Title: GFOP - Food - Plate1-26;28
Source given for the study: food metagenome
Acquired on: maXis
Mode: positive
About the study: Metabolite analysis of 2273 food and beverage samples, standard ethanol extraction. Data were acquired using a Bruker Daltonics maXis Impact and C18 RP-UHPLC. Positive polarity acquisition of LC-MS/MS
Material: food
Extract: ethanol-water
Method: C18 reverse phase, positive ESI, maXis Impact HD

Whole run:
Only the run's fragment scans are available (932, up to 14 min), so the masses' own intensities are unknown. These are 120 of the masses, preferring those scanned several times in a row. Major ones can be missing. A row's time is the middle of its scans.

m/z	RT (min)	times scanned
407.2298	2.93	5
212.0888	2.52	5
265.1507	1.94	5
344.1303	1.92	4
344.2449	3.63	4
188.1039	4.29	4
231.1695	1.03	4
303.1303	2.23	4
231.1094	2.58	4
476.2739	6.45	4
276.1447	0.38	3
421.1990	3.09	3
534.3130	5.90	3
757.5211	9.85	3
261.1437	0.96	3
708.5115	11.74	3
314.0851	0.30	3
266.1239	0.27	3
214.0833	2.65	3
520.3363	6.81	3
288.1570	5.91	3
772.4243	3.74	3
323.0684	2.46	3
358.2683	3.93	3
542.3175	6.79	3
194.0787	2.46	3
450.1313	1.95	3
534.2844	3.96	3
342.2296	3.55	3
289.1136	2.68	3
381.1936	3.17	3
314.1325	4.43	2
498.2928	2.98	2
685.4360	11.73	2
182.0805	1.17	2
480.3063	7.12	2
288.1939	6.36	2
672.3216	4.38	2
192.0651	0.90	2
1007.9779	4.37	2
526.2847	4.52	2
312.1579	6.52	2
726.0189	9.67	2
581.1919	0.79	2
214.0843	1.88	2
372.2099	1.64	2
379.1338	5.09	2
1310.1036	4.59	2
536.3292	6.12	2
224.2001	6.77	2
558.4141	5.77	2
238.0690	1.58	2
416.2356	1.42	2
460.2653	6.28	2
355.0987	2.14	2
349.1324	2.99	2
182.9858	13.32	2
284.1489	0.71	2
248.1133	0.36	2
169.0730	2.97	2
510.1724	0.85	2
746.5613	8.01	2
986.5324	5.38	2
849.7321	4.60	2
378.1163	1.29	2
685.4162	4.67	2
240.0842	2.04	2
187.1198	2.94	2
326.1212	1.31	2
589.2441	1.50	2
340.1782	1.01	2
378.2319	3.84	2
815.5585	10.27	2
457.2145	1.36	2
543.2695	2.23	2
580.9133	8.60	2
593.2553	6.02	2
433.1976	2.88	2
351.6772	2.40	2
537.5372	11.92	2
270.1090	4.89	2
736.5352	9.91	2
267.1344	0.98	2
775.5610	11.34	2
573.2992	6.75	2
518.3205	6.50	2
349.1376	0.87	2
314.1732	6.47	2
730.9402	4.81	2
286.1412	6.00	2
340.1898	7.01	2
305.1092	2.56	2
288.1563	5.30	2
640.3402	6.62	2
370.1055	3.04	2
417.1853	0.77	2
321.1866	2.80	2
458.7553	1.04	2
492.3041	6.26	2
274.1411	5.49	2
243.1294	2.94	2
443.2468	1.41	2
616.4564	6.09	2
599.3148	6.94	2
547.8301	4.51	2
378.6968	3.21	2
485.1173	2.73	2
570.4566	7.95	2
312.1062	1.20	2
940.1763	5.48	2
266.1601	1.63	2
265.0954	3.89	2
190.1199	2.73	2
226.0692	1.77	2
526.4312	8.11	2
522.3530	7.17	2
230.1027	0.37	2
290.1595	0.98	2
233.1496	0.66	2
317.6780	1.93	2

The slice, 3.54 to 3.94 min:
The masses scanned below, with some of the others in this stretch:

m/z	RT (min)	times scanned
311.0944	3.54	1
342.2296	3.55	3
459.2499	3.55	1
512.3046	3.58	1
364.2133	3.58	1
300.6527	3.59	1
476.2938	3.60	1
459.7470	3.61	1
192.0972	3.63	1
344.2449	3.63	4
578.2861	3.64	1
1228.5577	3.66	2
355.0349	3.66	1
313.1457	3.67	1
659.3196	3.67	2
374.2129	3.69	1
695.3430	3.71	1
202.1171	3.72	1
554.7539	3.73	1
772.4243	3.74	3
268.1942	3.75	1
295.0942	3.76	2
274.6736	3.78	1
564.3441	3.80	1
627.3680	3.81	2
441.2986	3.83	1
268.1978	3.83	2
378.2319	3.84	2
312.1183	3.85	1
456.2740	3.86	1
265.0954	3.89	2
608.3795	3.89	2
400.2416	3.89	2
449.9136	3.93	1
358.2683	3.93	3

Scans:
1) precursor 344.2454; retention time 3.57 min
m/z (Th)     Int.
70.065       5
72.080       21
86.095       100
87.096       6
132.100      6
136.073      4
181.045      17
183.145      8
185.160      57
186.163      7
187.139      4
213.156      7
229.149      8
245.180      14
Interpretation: By mass alone: 86.095 C5H12N+, 72.080 C4H10N+. Possible markers: 86.095 (leucine or isoleucine immonium).

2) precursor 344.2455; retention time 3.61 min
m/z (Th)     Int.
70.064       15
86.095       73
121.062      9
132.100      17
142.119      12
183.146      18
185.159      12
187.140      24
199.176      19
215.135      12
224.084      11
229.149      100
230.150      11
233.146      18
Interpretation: Tentative composition C18H34NO5+. This spectrum alone may not be enough to confirm it. Some main peaks are unassigned, so the spectrum may be mixed.

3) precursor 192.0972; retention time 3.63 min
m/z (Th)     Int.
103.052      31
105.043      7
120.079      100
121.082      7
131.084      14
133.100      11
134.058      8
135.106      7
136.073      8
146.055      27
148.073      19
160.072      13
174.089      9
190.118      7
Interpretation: Precursor loses CH4O to 160.072, C2H6O to 146.055.

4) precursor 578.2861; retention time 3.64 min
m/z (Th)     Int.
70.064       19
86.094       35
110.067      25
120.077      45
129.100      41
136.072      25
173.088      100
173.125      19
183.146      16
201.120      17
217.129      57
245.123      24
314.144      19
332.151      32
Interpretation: Tentative composition C27H40N5O9+. This scan alone may not settle the call.
Peak assignments: 70.064: C4H8N+; 120.077: C3H10N3O2+; 136.072: C3H10N3O3+; 217.129: C8H17N4O3+; 245.123: C9H17N4O4+; 332.151: C18H22NO5+

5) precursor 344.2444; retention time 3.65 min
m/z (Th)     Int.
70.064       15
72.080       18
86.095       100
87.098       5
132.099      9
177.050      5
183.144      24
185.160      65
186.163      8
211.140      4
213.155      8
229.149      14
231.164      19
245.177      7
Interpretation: Tentative composition C18H34NO5+. This spectrum alone may not be enough to confirm it.

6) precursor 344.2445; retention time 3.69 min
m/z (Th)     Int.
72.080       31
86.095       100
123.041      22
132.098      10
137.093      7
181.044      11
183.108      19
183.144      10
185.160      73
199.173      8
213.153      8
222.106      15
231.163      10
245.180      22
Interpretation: Tentative composition C18H34NO5+. This spectrum alone may not be enough to confirm it. Some main peaks are unassigned, so the spectrum may be mixed.

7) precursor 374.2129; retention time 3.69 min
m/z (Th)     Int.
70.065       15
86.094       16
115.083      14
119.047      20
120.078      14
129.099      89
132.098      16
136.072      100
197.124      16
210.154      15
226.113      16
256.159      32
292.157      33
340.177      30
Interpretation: By mass alone: 70.065 C4H8N+. Possible markers: 70.065 (proline immonium).

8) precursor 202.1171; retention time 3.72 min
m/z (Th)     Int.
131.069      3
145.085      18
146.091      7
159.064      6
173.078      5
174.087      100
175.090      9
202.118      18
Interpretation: Precursor loses C2H4 to 174.087. Candidate ion formulas, none certain: C8H16N3O3+ 0.56. If right, neutral C8H15N3O3, [M+H]+. Under C8H16N3O3+: assigned ions: 174.087 C6H12N3O3+, 146.091 C5H12N3O2+, 145.085 C7H13O3+.

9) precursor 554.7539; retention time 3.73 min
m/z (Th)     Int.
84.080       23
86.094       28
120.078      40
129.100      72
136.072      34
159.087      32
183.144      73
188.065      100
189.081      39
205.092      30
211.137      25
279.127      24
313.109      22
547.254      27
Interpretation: By mass alone: 84.080 C5H10N+. Possible markers: 84.080 (lysine or pipecolate immonium).

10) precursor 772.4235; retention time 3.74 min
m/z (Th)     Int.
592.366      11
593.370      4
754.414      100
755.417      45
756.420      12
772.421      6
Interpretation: Precursor loses H2O to 754.414, C6H12O6 to 592.366.

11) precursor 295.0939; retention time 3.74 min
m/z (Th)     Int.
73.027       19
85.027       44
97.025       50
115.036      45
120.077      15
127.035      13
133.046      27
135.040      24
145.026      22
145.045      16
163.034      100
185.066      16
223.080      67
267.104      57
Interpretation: By mass alone: 73.027 C3H5O2+.

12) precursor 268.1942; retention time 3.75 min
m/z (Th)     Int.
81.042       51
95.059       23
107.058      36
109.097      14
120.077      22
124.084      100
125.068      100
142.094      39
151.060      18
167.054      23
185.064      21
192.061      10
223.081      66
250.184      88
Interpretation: Precursor loses H2O to 250.184.

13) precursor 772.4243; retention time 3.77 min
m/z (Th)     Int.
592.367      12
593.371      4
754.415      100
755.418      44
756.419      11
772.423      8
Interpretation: Precursor loses H2O to 754.415, C6H12O6 to 592.367.

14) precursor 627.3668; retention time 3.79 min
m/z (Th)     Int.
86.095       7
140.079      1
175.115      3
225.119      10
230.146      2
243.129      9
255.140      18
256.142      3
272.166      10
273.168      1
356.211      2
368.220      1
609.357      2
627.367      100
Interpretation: Precursor loses H2O to 609.357. By mass alone: 86.095 C5H12N+. Possible markers: 86.095 (leucine or isoleucine immonium).

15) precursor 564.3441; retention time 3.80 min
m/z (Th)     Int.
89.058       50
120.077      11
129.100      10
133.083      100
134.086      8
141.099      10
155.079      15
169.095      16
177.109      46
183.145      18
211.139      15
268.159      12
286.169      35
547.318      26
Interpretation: Precursor loses NH3 to 547.318. By mass alone: 89.058 C4H9O2+. Possible markers: 89.058 (polyethylene glycol unit).

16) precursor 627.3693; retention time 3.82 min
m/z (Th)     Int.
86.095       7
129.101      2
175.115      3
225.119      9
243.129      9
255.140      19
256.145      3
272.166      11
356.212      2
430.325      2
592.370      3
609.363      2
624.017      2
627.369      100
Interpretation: Precursor loses H2O to 609.363. By mass alone: 86.095 C5H12N+. Possible markers: 86.095 (leucine or isoleucine immonium).

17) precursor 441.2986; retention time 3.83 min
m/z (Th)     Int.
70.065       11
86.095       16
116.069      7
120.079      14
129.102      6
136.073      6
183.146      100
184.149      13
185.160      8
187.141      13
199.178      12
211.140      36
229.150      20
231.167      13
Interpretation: By mass alone: 116.069 C5H10NO2+, 86.095 C5H12N+, 70.065 C4H8N+. Possible markers: 86.095 (leucine or isoleucine immonium).

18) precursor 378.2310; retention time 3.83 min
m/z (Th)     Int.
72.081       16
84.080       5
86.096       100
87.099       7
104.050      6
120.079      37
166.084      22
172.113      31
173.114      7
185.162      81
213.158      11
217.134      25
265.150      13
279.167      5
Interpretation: By mass alone: 86.096 C5H12N+, 84.080 C5H10N+, 72.081 C4H10N+. Possible markers: 86.096 (leucine or isoleucine immonium).

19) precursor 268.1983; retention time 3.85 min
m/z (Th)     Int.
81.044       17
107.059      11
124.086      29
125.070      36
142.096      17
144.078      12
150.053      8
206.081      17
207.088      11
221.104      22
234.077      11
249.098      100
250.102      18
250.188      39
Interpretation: Tentative composition C14H26N3O2+. This scan alone may not settle the call.

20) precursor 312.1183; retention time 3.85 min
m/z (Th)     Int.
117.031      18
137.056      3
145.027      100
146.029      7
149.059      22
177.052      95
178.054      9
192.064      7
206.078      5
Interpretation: Tentative composition C18H18NO4+. This scan alone may not settle the call.
Peak assignments: 145.027: C9H5O2+ (C9H13NO2 lost); 149.059: C9H9O2+ (C9H9NO2 lost); 177.052: C10H9O3+ (C8H9NO lost); 192.064: C10H10NO3+ (C8H8O lost)

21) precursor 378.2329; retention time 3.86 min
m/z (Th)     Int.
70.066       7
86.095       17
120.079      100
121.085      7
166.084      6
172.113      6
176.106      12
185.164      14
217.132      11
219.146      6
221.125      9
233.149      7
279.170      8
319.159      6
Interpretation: Tentatively Ile-Phe-Val, CCC(C)C(N)C(=O)NC(Cc1ccccc1)C(=O)NC(C(=O)O)C(C)C or a related isomer (C20H31N3O4, [M+H]+).
Peak assignments: 70.066: C4H8N+; 86.095: C5H12N+; 120.079: C8H10N+; 172.113: C12H14N+; 176.106: C11H14NO+; 185.164: C10H21N2O+ (C10H11NO3 lost); 217.132: C13H17N2O+ (C7H15NO3 lost); 233.149: C10H21N2O4+ (C10H11N lost); 279.170: C15H23N2O3+ (C5H9NO lost)

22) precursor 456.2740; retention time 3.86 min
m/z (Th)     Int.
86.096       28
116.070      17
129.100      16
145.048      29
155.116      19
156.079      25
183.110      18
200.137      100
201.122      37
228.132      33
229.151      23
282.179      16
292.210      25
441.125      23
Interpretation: Ion C21H38N5O6+, likely [M+H]+ of C21H37N5O6; structure open. This scan alone may not settle the call.
Peak assignments: 86.096: C5H12N+; 116.070: C5H10NO2+; 183.110: C4H15N4O4+; 201.122: C9H17N2O3+

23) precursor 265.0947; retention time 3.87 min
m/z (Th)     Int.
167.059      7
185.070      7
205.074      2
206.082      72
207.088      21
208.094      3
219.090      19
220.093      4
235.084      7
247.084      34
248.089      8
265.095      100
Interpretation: Likely Perlolyrine, OCc1ccc(-c2nccc3c2[nH]c2ccccc23)o1 (C16H12N2O2, [M+H]+).
Chance of each structure for C16H12N2O2 [M+H]+: 0.74 Perlolyrine, OCc1ccc(-c2nccc3c2[nH]c2ccccc23)o1; 0.26 other
Peak assignments: 167.059: C11H7N2+ (piece *c1nccc2c1[nH]c1ccccc12); 185.070: C11H9N2O+ (C5H4O lost); 219.090: C15H11N2+ (CH2O2 lost); 235.084: C15H11N2O+ (CH2O lost); 247.084: C16H11N2O+ (H2O lost); 265.095: C16H13N2O2+ precursor

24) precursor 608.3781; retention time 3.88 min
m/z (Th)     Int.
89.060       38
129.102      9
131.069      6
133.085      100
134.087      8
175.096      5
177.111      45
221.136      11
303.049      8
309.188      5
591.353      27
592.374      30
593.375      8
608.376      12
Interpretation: Likely HO-PEG13-OH, OCCOCCOCCOCCOCCOCCOCCOCCOCCOCCOCCOCCOCCO (C26H54O14, [M+NH4]+). This scan alone may not settle the call.
Chance of each structure for C26H54O14 [M+NH4]+: 0.78 HO-PEG13-OH, OCCOCCOCCOCCOCCOCCOCCOCCOCCOCCOCCOCCOCCO; 0.22 other
Peak assignments: 89.060: C4H9O2+ (piece *CCOCCO); 131.069: C6H11O3+; 133.085: C6H13O3+ (piece *CCOCCOCCO); 175.096: C8H15O4+; 177.111: C8H17O4+ (piece *CCOCCOCCOCCO); 221.136: C10H21O5+ (piece *CCOCCOCCOCCOCCO); 309.188: C14H29O7+ (piece *CCOCCOCCOCCOCCOCCOCCO); 591.353: C26H55O14+ (NH3 lost)

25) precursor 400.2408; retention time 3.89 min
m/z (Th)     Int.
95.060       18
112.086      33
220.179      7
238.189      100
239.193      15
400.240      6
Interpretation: Ion C19H34N3O6+, likely [M+H]+ of C19H33N3O6; structure open.
Chance of each structure for C19H33N3O6 [M+H]+: 0.18 CCCCCCCC(=O)NCCc1cncn1C1OC(CO)C(O)C(O)C1O (in silico); 0.82 other
Peak assignments: 95.060: C5H7N2+; 112.086: C5H10N3+; 220.179: C13H22N3+ (C6H12O6 lost); 238.189: C13H24N3O+ (C6H10O5 lost); 400.240: C19H34N3O6+ precursor

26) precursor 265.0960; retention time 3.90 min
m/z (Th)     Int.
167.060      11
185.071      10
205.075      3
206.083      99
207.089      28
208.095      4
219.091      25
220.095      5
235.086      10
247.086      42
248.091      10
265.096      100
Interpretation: Likely Perlolyrine, OCc1ccc(-c2nccc3c2[nH]c2ccccc23)o1 (C16H12N2O2, [M+H]+).
Chance of each structure for C16H12N2O2 [M+H]+: 0.74 Perlolyrine, OCc1ccc(-c2nccc3c2[nH]c2ccccc23)o1; 0.26 other
Peak assignments: 167.060: C11H7N2+ (piece *c1nccc2c1[nH]c1ccccc12); 185.071: C11H9N2O+ (C5H4O lost); 219.091: C15H11N2+ (CH2O2 lost); 235.086: C15H11N2O+ (CH2O lost); 247.086: C16H11N2O+ (H2O lost); 265.096: C16H13N2O2+ precursor

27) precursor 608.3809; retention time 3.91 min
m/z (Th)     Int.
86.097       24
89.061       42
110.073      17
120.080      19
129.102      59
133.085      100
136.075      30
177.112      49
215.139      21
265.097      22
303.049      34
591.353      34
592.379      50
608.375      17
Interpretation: Tentative composition C26H58NO14+.
Peak assignments: 89.061: C4H9O2+; 133.085: C6H13O3+; 177.112: C8H17O4+; 591.353: C26H55O14+ (NH3 lost)

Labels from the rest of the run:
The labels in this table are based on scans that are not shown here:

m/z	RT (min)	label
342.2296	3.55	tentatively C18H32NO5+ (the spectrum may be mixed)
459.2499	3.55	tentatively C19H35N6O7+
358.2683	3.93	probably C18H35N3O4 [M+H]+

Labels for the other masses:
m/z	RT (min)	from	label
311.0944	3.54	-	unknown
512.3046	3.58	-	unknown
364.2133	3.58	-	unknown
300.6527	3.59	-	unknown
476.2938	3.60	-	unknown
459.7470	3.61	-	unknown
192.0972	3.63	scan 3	unknown
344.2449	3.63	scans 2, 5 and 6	tentatively C18H34NO5+ (the spectrum may be mixed)
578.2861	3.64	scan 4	tentatively C27H40N5O9+
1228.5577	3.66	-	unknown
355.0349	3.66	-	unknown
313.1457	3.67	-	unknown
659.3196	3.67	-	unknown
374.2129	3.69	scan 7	unknown
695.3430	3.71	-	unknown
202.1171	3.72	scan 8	unknown
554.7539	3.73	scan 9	unknown
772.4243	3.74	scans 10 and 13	unknown
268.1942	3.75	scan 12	unknown
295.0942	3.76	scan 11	unknown
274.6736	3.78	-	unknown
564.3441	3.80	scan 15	unknown
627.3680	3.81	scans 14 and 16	unknown
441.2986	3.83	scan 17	unknown
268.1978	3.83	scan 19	tentatively C14H26N3O2+
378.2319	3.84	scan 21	tentatively Ile-Phe-Val or an isomer, C20H31N3O4 [M+H]+
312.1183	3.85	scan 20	tentatively C18H18NO4+
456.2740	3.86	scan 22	probably C21H37N5O6 [M+H]+
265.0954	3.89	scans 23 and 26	likely Perlolyrine, C16H12N2O2 [M+H]+
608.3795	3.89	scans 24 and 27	likely HO-PEG13-OH, C26H54O14 [M+NH4]+, usually a lab contaminant
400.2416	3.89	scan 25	probably C19H33N3O6 [M+H]+
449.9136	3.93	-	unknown